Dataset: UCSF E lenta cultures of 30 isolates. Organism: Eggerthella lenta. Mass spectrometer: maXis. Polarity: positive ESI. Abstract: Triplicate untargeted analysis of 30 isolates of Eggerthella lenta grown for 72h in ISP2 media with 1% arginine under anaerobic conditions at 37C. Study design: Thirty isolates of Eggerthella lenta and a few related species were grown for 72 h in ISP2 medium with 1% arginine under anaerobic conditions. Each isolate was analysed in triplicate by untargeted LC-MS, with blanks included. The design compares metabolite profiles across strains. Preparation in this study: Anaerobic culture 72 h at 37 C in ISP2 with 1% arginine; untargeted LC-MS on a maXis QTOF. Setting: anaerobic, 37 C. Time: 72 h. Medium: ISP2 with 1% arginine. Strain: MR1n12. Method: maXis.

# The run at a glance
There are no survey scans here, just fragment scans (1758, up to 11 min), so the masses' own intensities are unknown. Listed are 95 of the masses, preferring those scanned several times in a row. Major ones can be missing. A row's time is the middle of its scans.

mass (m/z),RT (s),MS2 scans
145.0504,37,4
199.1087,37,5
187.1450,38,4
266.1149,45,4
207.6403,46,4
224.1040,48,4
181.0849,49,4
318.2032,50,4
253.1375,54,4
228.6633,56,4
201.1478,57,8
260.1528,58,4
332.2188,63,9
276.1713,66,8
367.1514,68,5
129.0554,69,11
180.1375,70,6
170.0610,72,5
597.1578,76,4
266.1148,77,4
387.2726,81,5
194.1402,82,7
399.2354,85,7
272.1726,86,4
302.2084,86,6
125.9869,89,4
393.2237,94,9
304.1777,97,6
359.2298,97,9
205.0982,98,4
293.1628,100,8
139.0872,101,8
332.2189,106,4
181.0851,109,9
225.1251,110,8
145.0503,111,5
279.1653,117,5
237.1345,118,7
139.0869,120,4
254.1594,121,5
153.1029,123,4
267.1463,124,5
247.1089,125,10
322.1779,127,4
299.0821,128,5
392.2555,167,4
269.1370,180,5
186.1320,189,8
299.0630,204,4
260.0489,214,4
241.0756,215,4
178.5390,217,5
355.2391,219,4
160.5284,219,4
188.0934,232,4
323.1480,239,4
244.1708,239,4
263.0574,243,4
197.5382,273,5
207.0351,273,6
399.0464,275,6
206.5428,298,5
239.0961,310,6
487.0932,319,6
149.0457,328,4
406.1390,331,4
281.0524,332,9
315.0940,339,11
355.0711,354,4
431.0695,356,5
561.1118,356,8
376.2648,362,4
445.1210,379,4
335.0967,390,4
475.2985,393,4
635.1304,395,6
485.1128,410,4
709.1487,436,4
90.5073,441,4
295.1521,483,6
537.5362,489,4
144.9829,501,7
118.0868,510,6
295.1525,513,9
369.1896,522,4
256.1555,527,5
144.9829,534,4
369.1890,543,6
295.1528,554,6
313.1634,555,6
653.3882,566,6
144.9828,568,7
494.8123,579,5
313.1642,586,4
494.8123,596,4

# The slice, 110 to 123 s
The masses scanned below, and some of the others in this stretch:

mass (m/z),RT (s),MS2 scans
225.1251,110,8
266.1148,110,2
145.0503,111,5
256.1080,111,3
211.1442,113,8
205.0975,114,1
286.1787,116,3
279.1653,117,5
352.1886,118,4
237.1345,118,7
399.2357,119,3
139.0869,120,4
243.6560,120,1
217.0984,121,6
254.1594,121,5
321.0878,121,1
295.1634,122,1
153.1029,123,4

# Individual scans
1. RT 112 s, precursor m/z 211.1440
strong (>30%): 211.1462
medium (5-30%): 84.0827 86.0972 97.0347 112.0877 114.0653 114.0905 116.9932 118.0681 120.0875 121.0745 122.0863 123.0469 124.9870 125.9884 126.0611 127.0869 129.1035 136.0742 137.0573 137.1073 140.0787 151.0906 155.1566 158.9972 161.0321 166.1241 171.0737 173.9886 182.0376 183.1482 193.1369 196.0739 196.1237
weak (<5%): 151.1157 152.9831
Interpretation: Precursor loses CO to 183.1482. Low-mass fragments fit 137.1073 C8H13N2+, 86.0972 C5H12N+.

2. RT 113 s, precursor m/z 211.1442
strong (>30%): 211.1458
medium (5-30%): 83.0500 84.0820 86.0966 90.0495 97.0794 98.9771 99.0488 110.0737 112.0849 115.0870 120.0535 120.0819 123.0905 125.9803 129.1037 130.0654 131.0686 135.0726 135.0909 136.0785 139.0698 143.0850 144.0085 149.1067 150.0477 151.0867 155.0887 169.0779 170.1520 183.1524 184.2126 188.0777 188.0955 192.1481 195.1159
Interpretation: Tentative composition C11H19N2O2+.

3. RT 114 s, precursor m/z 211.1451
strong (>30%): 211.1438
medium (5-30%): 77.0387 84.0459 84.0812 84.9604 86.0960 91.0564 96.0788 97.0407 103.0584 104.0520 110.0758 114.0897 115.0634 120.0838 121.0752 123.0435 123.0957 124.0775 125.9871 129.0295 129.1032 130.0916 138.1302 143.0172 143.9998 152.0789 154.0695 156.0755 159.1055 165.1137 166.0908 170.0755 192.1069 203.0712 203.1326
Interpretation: Tentative composition C11H19N2O2+.

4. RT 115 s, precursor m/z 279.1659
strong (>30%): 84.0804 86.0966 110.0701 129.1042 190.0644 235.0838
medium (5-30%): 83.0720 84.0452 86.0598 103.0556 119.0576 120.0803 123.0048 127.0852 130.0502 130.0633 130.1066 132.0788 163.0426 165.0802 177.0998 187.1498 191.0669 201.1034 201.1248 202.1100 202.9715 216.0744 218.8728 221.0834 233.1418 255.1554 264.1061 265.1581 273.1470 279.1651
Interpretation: Low-mass fragments fit 130.0502 C5H8NO3+, 86.0966 C5H12N+, 86.0598 C4H8NO+, 84.0804 C5H10N+, 84.0452 C4H6NO+.

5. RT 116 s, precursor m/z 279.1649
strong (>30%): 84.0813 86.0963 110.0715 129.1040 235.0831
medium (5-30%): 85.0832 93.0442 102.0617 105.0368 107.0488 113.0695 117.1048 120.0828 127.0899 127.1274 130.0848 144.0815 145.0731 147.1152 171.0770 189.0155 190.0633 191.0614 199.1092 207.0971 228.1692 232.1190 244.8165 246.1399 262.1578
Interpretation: Low-mass fragments fit 144.0815 C10H10N+, 93.0442 C5H5N2+, 86.0963 C5H12N+, 84.0813 C5H10N+.

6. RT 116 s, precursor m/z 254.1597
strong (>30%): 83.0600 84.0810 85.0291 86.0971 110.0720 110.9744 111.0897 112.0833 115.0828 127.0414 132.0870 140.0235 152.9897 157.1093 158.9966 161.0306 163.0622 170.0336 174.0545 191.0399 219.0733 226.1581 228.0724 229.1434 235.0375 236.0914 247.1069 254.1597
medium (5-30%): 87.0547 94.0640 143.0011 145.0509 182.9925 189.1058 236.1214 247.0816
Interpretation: Tentative composition C10H24NO6+. This ion alone may not settle the call. Some main peaks are unassigned, so the spectrum may be mixed.

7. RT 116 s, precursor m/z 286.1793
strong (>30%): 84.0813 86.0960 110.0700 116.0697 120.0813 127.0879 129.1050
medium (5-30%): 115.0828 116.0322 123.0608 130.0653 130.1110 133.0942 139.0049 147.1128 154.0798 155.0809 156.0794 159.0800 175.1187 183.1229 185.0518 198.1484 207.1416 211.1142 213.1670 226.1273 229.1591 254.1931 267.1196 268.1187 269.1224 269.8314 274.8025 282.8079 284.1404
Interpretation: Low-mass fragments fit 130.0653 C9H8N+, 120.0813 C8H10N+, 86.0960 C5H12N+, 84.0813 C5H10N+.

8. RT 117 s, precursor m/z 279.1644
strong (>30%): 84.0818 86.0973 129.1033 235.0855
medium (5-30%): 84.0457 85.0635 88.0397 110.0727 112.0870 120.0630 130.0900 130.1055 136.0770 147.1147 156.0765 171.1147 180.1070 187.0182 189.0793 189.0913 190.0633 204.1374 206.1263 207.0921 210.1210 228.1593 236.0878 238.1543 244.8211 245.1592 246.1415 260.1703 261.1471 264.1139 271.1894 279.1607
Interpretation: Low-mass fragments fit 86.0973 C5H12N+, 84.0818 C5H10N+.

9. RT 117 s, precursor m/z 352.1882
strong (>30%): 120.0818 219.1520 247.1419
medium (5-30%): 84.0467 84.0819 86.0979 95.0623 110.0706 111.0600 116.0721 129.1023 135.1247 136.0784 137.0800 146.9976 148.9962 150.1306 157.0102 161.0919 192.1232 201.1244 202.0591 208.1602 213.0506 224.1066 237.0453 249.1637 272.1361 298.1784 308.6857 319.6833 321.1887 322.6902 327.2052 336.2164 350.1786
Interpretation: Likely formula C17H25N3O5 ([M+H]+, ion C17H26N3O5+). This scan alone may not settle the call.
Possible structures for C17H25N3O5 [M+H]+ (probability):
Phe-Val-Ser, CC(C)C(NC(=O)C(N)Cc1ccccc1)C(=O)NC(CO)C(=O)O 0.24
Val-Phe-Ser, CC(C)C(N)C(=O)NC(Cc1ccccc1)C(=O)NC(CO)C(=O)O 0.08
Phe-Ser-Val, CC(C)C(NC(=O)C(CO)NC(=O)C(N)Cc1ccccc1)C(=O)O 0.03
not listed 0.65
Assigned peaks:
m/z 84.0819 C5H10N+
m/z 110.0706 C5H8N3+
m/z 120.0818 C8H10N+
m/z 129.1023 C6H13N2O+
m/z 161.0919 C6H13N2O3+
m/z 192.1232 C8H18NO4+
m/z 201.1244 C9H17N2O3+
m/z 213.0506 C8H9N2O5+
m/z 224.1066 C15H14NO+
m/z 272.1361 C12H20N2O5+•

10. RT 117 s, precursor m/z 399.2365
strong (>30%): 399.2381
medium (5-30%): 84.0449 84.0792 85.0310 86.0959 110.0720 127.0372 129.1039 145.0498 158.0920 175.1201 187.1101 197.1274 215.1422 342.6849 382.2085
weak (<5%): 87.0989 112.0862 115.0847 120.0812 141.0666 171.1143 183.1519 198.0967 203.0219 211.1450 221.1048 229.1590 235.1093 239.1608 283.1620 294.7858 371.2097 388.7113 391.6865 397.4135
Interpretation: [M+H]+ of C17H30N6O5; a weak lead is CC(C)CC(NC(=O)C1CCC(=O)N1)C(=O)NC(CCCN=C(N)N)C(=O)O or something close to it. This scan alone may not settle the call.
Possible structures for C17H30N6O5 [M+H]+ (probability):
CC(C)CC(NC(=O)C1CCC(=O)N1)C(=O)NC(CCCN=C(N)N)C(=O)O 0.21
Pyroglutamylisoleucylarginine, CCC(C)C(NC(=O)C1CCC(=O)N1)C(=O)NC(CCCN=C(N)N)C(=O)O 0.12
not listed 0.67
Assigned peaks:
m/z 84.0449 C4H6NO+
m/z 86.0959 C5H12N+
m/z 110.0720 C5H8N3+
m/z 112.0862 C5H10N3+
m/z 120.0812 C8H10N+
m/z 141.0666 C6H9N2O2+
m/z 145.0498 C6H9O4+
m/z 158.0920 C6H12N3O2+
m/z 175.1201 C6H15N4O2+
m/z 187.1101 C11H13N3+•
m/z 197.1274 C8H15N5O+•
m/z 211.1450 C11H19N2O2+
m/z 235.1093 C12H15N2O3+
m/z 382.2085 C17H28N5O5+ (NH3 lost)
m/z 399.2381 precursor

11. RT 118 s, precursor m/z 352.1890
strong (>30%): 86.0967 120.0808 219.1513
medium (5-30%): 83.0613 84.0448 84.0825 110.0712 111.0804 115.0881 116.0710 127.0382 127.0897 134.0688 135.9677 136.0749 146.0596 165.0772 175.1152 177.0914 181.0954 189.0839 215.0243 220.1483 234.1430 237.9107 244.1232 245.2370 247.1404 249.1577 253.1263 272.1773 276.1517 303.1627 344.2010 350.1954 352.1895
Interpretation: Likely formula C17H25N3O5 ([M+H]+, ion C17H26N3O5+). This scan alone may not settle the call.
Possible structures for C17H25N3O5 [M+H]+ (probability):
Phe-Val-Ser, CC(C)C(NC(=O)C(N)Cc1ccccc1)C(=O)NC(CO)C(=O)O 0.24
Val-Phe-Ser, CC(C)C(N)C(=O)NC(Cc1ccccc1)C(=O)NC(CO)C(=O)O 0.08
Phe-Ser-Val, CC(C)C(NC(=O)C(CO)NC(=O)C(N)Cc1ccccc1)C(=O)O 0.03
not listed 0.65
Assigned peaks:
m/z 83.0613 C4H7N2+
m/z 84.0448 C4H6NO+
m/z 86.0967 C5H12N+
m/z 110.0712 C5H8N3+
m/z 111.0804 C7H11O+
m/z 116.0710 C5H10NO2+
m/z 120.0808 C8H10N+
m/z 146.0596 C9H8NO+
m/z 177.0914 C11H13O2+
m/z 272.1773 C16H22N3O+ (CH4O4 lost)
m/z 352.1895 precursor

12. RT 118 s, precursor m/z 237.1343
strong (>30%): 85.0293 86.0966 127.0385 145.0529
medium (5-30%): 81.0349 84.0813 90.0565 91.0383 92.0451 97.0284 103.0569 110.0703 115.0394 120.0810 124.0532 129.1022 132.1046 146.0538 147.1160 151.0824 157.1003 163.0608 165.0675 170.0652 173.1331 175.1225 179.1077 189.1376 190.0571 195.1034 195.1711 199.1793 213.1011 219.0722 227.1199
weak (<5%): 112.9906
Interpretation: Candidate ion formulas, none certain: C11H17N4O2+, score 0.22. Low-mass fragments fit 120.0810 C8H10N+, 91.0383 C3H7O3+, 86.0966 C5H12N+, 84.0813 C5H10N+.

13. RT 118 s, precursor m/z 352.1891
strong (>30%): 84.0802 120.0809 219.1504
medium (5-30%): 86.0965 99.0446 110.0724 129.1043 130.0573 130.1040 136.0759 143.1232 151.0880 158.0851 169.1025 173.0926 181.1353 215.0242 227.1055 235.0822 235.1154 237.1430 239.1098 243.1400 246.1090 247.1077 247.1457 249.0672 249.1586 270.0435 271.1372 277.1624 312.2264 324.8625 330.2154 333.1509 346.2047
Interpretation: Likely formula C17H25N3O5 ([M+H]+, ion C17H26N3O5+). This scan alone may not settle the call.
Possible structures for C17H25N3O5 [M+H]+ (probability):
Phe-Val-Ser, CC(C)C(NC(=O)C(N)Cc1ccccc1)C(=O)NC(CO)C(=O)O 0.16
Phe-Ser-Val, CC(C)C(NC(=O)C(CO)NC(=O)C(N)Cc1ccccc1)C(=O)O 0.09
Val-Phe-Ser, CC(C)C(N)C(=O)NC(Cc1ccccc1)C(=O)NC(CO)C(=O)O 0.03
not listed 0.72
Assigned peaks:
m/z 84.0802 C5H10N+
m/z 86.0965 C5H12N+
m/z 99.0446 C5H7O2+
m/z 120.0809 C8H10N+
m/z 136.0759 C8H10NO+
m/z 169.1025 C13H13+
m/z 173.0926 C7H13N2O3+
m/z 219.1504 C13H19N2O+
m/z 246.1090 C9H16N3O5+
m/z 247.1077 C13H15N2O3+
m/z 247.1457 C14H19N2O2+
m/z 249.1586 C14H21N2O2+

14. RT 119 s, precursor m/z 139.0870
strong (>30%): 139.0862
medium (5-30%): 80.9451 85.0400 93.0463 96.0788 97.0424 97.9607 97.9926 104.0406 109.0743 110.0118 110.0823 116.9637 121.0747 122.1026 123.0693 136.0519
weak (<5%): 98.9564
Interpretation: Tentative composition C7H11N2O+.

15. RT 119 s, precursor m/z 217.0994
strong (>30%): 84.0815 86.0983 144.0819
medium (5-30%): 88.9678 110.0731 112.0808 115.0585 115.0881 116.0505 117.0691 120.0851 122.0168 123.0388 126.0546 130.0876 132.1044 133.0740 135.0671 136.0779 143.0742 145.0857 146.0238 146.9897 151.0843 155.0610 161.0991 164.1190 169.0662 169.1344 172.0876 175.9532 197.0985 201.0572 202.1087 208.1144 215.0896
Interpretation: Low-mass fragments fit 169.1344 C9H17N2O+, 144.0819 C10H10N+, 116.0505 C8H6N+, 84.0815 C5H10N+.

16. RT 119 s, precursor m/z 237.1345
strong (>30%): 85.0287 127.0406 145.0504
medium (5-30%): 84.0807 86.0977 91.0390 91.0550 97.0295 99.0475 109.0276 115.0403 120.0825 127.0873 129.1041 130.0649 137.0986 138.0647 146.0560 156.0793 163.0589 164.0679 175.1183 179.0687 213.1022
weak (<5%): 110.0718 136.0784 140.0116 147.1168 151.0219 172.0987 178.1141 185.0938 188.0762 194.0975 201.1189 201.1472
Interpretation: Low-mass fragments fit 130.0649 C9H8N+, 127.0873 C6H11N2O+, 91.0390 C3H7O3+, 84.0807 C5H10N+.

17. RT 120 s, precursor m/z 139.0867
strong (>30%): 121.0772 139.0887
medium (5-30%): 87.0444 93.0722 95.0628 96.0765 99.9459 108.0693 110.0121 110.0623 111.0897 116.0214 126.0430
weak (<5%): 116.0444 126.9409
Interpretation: Candidate ion formulas, none certain: C7H11N2O+, score 0.62. Top candidate: [M+H]+ of C7H10N2O. Precursor loses H2O to 121.0772.

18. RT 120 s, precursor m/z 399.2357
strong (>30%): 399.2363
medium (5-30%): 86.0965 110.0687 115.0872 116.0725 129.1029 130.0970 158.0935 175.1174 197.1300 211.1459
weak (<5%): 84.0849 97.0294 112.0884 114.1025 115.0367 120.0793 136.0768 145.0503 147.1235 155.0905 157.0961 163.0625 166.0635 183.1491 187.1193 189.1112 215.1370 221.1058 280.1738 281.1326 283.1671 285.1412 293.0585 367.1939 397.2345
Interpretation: [M+H]+ of C17H30N6O5; a weak lead is Pyroglutamylisoleucylarginine, CCC(C)C(NC(=O)C1CCC(=O)N1)C(=O)NC(CCCN=C(N)N)C(=O)O or something close to it.
Assigned peaks:
m/z 86.0965 C5H12N+
m/z 97.0294 C5H5O2+
m/z 114.1025 C5H12N3+
m/z 115.0872 C5H11N2O+
m/z 129.1029 C6H13N2O+
m/z 130.0970 C5H12N3O+
m/z 136.0768 C8H10NO+
m/z 147.1235 C5H15N4O+
m/z 158.0935 C6H12N3O2+
m/z 163.0625 C7H7N4O+
m/z 166.0635 C9H10O3+•
m/z 183.1491 C10H19N2O+
m/z 187.1193 C7H15N4O2+
m/z 197.1300 C10H17N2O2+
m/z 221.1058 C12H15NO3+•

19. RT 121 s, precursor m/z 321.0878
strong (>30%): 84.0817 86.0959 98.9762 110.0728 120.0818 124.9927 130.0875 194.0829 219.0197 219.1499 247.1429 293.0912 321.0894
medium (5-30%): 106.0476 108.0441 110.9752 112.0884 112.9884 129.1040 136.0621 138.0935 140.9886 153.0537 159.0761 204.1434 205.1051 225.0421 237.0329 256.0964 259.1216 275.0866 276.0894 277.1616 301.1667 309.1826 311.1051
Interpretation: Tentative composition C18H13N2O4+.

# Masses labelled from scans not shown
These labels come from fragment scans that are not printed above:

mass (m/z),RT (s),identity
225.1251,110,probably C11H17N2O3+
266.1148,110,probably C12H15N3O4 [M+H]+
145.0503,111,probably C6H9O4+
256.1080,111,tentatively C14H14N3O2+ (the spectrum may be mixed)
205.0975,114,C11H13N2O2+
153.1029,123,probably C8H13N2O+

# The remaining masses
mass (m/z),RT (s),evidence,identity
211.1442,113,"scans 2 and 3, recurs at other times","tentatively C11H19N2O2+ (perhaps background, or a peak's tail)"
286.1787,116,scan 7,unknown
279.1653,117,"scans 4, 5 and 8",unknown
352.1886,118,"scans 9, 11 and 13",probably C17H25N3O5 [M+H]+
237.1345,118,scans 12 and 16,unknown
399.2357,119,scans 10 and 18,"tentatively CC(C)CC(NC(=O)C1CCC(=O)N1)C(=O)NC(CCCN=C(N)N)C(=O)O or an isomer, C17H30N6O5 [M+H]+"
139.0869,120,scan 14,tentatively C7H11N2O+
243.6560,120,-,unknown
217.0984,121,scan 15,unknown
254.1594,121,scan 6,tentatively C10H24NO6+ (the spectrum may be mixed)
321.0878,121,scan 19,tentatively C18H13N2O4+
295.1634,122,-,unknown